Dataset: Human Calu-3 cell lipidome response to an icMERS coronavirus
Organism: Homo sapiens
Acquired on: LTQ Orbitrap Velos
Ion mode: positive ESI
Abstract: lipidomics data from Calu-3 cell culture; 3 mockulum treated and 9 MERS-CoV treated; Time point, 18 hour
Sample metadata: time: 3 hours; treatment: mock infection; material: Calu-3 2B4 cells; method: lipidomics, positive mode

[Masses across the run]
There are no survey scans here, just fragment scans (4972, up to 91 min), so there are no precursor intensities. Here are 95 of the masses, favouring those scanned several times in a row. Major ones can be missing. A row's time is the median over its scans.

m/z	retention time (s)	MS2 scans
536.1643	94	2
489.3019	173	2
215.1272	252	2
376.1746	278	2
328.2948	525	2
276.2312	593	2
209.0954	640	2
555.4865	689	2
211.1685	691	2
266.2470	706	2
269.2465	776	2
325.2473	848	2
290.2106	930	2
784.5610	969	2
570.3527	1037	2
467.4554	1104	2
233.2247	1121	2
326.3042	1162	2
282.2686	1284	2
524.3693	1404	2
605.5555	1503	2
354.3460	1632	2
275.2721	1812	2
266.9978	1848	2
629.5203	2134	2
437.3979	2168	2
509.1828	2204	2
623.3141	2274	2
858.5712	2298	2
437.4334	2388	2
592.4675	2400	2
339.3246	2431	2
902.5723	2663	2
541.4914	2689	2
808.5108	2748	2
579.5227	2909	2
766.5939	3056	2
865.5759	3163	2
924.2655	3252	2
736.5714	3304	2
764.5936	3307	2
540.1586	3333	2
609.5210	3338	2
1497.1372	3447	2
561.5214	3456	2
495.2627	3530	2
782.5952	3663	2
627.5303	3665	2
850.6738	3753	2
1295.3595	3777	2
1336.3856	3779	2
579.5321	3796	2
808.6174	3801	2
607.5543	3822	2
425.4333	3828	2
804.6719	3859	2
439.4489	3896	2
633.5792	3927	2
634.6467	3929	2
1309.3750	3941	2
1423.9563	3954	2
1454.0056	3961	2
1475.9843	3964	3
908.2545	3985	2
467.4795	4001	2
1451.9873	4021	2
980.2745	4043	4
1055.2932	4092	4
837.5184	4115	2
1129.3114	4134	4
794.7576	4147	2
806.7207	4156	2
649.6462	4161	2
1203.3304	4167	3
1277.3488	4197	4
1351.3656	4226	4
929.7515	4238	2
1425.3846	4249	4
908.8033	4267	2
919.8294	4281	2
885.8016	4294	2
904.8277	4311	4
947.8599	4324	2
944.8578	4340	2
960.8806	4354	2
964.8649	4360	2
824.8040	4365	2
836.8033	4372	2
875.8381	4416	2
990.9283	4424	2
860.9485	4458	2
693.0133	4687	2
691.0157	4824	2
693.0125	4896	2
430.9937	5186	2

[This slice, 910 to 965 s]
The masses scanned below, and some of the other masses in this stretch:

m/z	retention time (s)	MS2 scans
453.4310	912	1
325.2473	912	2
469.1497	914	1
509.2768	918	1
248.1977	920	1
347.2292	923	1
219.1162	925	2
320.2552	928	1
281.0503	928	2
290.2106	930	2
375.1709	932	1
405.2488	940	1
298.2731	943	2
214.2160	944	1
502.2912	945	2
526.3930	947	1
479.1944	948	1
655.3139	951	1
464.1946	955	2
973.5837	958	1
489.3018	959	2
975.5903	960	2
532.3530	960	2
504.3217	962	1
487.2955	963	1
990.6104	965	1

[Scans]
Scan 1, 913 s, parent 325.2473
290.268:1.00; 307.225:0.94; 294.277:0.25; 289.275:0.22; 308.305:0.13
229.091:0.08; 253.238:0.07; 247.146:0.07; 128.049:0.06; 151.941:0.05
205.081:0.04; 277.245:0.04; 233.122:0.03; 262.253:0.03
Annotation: Tentative composition C18H33N2O3+. A better scan would help confirm this. Much of the strong signal is not assigned to this ion.

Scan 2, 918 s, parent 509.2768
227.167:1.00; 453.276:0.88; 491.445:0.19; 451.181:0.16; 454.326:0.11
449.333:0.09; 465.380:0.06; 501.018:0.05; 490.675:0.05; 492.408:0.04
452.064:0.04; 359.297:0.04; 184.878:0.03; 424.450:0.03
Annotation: Composition C29H43NaO4P+; not identified further. Another ion of the same compound would help confirm this.

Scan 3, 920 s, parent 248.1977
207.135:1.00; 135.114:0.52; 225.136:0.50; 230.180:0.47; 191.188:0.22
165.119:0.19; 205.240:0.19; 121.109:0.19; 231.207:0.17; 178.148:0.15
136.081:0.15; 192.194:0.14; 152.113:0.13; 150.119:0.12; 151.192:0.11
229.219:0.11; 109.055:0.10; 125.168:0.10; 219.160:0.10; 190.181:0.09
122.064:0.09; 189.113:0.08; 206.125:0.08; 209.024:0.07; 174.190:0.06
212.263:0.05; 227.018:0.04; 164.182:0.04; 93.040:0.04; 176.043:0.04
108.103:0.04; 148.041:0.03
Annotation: Composition C14H27NNaO+; not identified further. Another ion of the same compound would help confirm this. Much of the strong signal is not assigned to this ion.

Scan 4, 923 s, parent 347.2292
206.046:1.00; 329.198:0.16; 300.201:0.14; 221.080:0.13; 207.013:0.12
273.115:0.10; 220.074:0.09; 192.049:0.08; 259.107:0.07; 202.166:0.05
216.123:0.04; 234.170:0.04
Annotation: Tentative composition C18H32N2NaO3+. Another ion of the same compound would help confirm this. Much of the strong signal is not assigned to this ion.

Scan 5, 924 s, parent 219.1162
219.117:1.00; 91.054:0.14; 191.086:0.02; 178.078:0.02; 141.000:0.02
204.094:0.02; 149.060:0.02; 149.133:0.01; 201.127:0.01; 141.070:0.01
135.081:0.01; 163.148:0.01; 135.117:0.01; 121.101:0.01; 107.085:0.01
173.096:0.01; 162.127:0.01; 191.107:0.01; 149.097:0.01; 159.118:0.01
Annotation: Tentative composition C17H15+. (p = 0.51).
Ranked candidates for C17H16O [M+H-H2O]+:
- OCC12CCC(c3ccccc31)c1ccccc12: 0.16
- 2-benzhydrylidenecyclobutan-1-ol, OC1CCC1=C(c1ccccc1)c1ccccc1: 0.04
- OCC1CC2c3ccccc3C1c1ccccc12: 0.03
- not listed: 0.77
Fragment ions:
- 219.117 C17H15+ precursor
- 204.094 C16H12+•
- 191.086 C15H11+
- 178.078 C14H10+•
- 141.070 C11H9+
- 91.054 C7H7+

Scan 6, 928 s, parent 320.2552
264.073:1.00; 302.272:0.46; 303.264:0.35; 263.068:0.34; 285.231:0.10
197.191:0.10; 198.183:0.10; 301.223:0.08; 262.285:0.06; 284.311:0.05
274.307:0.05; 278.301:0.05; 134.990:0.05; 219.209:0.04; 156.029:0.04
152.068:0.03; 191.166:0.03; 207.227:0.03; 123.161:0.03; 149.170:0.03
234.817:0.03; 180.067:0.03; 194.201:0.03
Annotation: Tentative composition C18H35NNaO2+. Another ion of the same compound would help confirm this.

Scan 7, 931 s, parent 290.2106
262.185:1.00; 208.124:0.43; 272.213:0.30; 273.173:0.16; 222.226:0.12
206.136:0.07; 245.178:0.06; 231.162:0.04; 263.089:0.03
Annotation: Tentative composition C18H28NO2+. Much of the strong signal is not assigned to this ion.

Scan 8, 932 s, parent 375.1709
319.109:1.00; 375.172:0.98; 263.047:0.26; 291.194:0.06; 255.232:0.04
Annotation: Tentative formulas, best first: C21H28O4P+, score 0.50. If right, neutral C21H27O4P, [M+H]+. Under C21H28O4P+: peaks explained: 319.109 C17H20O4P+, 263.047 C13H12O4P+. Mass differences fit C4H8 to 319.109.

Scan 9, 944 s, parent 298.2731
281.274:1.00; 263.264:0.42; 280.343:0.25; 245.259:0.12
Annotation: Composition C18H36NO2+; not identified further. A better scan would help confirm this.

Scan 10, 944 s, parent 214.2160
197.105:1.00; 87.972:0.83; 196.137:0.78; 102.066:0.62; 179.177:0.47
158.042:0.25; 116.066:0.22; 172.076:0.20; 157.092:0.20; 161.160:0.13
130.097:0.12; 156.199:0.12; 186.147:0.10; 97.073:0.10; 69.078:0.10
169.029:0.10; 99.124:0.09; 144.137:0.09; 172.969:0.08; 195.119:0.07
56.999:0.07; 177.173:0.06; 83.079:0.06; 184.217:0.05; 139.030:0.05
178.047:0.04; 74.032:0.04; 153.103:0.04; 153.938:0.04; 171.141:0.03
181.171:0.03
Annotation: Unassigned.

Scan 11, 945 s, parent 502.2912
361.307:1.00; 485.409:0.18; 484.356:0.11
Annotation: Tentative composition C25H45NO7P+. A better scan would help confirm this.

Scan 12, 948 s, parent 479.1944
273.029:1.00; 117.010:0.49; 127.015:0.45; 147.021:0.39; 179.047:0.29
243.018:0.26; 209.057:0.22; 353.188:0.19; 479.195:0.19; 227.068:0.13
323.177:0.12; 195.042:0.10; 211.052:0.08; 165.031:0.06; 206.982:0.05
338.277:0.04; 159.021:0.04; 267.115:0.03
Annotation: C21H37O8P2+; most likely C21H36O8P2 as [M+H]+. No structure assigned. (p = 0.81).
Ranked candidates for C21H36O8P2 [M+H]+:
- COP(=O)(OC)OCC1(CO)COP(Oc2ccc(C(C)(C)C)cc2C(C)(C)C)OC1 (in silico): 0.13
- not listed: 0.87
Fragment ions:
- 479.195 C21H37O8P2+ precursor
- 353.188 C19H30O4P+
- 323.177 C18H28O3P+
- 273.029 C7H15O7P2+
- 243.018 C6H13O6P2+
- 211.052 C10H12O3P+
- 209.057 C7H14O5P+
- 206.982 C2H9O7P2+
- 195.042 C6H12O5P+
- 179.047 C6H12O4P+
- 165.031 C5H10O4P+
- 159.021 C6H8O3P+
- 147.021 C5H8O3P+
- 127.015 C2H8O4P+

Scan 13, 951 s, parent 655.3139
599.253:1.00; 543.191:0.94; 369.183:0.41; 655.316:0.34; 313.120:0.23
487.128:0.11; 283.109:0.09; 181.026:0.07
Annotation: Tentative formulas, best first: C40H44N2NaO5+, score 0.17. Mass differences fit C4H8 to 599.253.

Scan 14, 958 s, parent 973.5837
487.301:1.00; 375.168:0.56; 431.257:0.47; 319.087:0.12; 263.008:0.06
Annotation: Tentative composition C58H87O8P2+. A better scan would help confirm this. (p = 0.82).
Fragment ions:
- 487.301 C36H39O+
- 375.168 C14H33O7P2+
- 263.008 C5H13O8P2+

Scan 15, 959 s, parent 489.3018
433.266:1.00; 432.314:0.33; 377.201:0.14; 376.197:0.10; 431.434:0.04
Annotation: C29H44O4P+; most likely C29H43O4P as [M+H]+. No structure assigned. What was isolated is the M+2 isotope of that ion. (p = 0.82)

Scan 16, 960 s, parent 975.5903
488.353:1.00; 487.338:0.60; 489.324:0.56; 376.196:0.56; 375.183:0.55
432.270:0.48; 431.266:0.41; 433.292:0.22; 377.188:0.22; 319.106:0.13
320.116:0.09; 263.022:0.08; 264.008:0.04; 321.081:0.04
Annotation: Tentative composition C58H87O8P2+. What was isolated is the M+2 isotope of that ion. (p = 0.63)

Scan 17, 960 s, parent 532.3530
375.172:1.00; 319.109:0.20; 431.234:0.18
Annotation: Tentative formulas, best first: C31H51NO4P+, score 0.37.

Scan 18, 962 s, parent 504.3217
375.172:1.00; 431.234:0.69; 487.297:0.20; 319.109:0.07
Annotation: Tentative composition C29H47NO4P+. (p = 0.59).
Ranked candidates for C29H43O4P [M+NH4]+:
- CC(C)(C)c1cc2c(c(C(C)(C)C)c1)OP(=O)(O)Oc1c(cc(C(C)(C)C)cc1C(C)(C)C)C2: 0.47
- not listed: 0.53
Fragment ions:
- 487.297 C29H44O4P+
- 431.234 C25H36O4P+
- 375.172 C21H28O4P+
- 319.109 C17H20O4P+

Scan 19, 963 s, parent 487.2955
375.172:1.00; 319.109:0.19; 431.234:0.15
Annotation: Tentatively CC(C)(C)c1cc2c(c(C(C)(C)C)c1)OP(=O)(O)Oc1c(cc(C(C)(C)C)cc1C(C)(C)C)C2 (C29H43O4P, [M+H]+). (p = 0.54). Likely class: Organic phosphoric acids and derivatives.
Ranked candidates for C29H43O4P [M+H]+:
- CC(C)(C)c1cc2c(c(C(C)(C)C)c1)OP(=O)(O)Oc1c(cc(C(C)(C)C)cc1C(C)(C)C)C2: 0.54
- CC(C)(C)c1ccc2c(C(C)(C)C)c1Cc1c(C(C)(C)C)ccc(c1C(C)(C)C)OP(=O)(O)O2: 0.04
- COP1(=O)Oc2c(cc(C(C)(C)C)cc2C(C)(C)C)-c2cc(C(C)(C)C)cc(C(C)(C)C)c2O1: 0.04
- CC(C)(C)c1cc2c(c(C(C)(C)C)c1)Cc1c(cc(C(C)(C)C)cc1C(C)(C)C)OP(=O)(O)O2: 0.04
- not listed: 0.34
Fragment ions:
- 431.234 C25H36O4P+
- 375.172 C21H28O4P+
- 319.109 C17H20O4P+

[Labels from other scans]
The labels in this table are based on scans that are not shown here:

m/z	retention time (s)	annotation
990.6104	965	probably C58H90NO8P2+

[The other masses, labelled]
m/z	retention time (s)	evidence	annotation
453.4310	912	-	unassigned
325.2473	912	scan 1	tentatively C18H33N2O3+ (the spectrum may be mixed)
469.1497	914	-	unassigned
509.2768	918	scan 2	probably C29H43NaO4P+
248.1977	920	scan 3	probably C14H27NNaO+ (the spectrum may be mixed)
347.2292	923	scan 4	tentatively C18H32N2NaO3+ (the spectrum may be mixed)
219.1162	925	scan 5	tentatively C17H15+
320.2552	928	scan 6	tentatively C18H35NNaO2+
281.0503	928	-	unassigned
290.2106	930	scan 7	tentatively C18H28NO2+ (the spectrum may be mixed)
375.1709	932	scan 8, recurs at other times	unassigned (perhaps background, or a peak's tail)
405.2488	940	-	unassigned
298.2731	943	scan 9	probably C18H36NO2+
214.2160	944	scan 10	unassigned
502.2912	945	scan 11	tentatively C25H45NO7P+
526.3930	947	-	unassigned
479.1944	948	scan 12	probably C21H36O8P2 [M+H]+
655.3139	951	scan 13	unassigned
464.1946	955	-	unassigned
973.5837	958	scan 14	tentatively C58H87O8P2+
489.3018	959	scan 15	perhaps an isotope peak of C29H44O4P+
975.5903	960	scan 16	perhaps an isotope peak of C58H87O8P2+
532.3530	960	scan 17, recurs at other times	unassigned (perhaps background, or a peak's tail)
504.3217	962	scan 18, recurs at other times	tentatively C29H47NO4P+ (perhaps background, or a peak's tail)
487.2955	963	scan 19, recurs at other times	tentatively CC(C)(C)c1cc2c(c(C(C)(C)C)c1)OP(=O)(O)Oc1c(cc(C(C)(C)C)cc1C(C)(C)C)C2, C29H43O4P [M+H]+, usually a lab contaminant (perhaps background, or a peak's tail)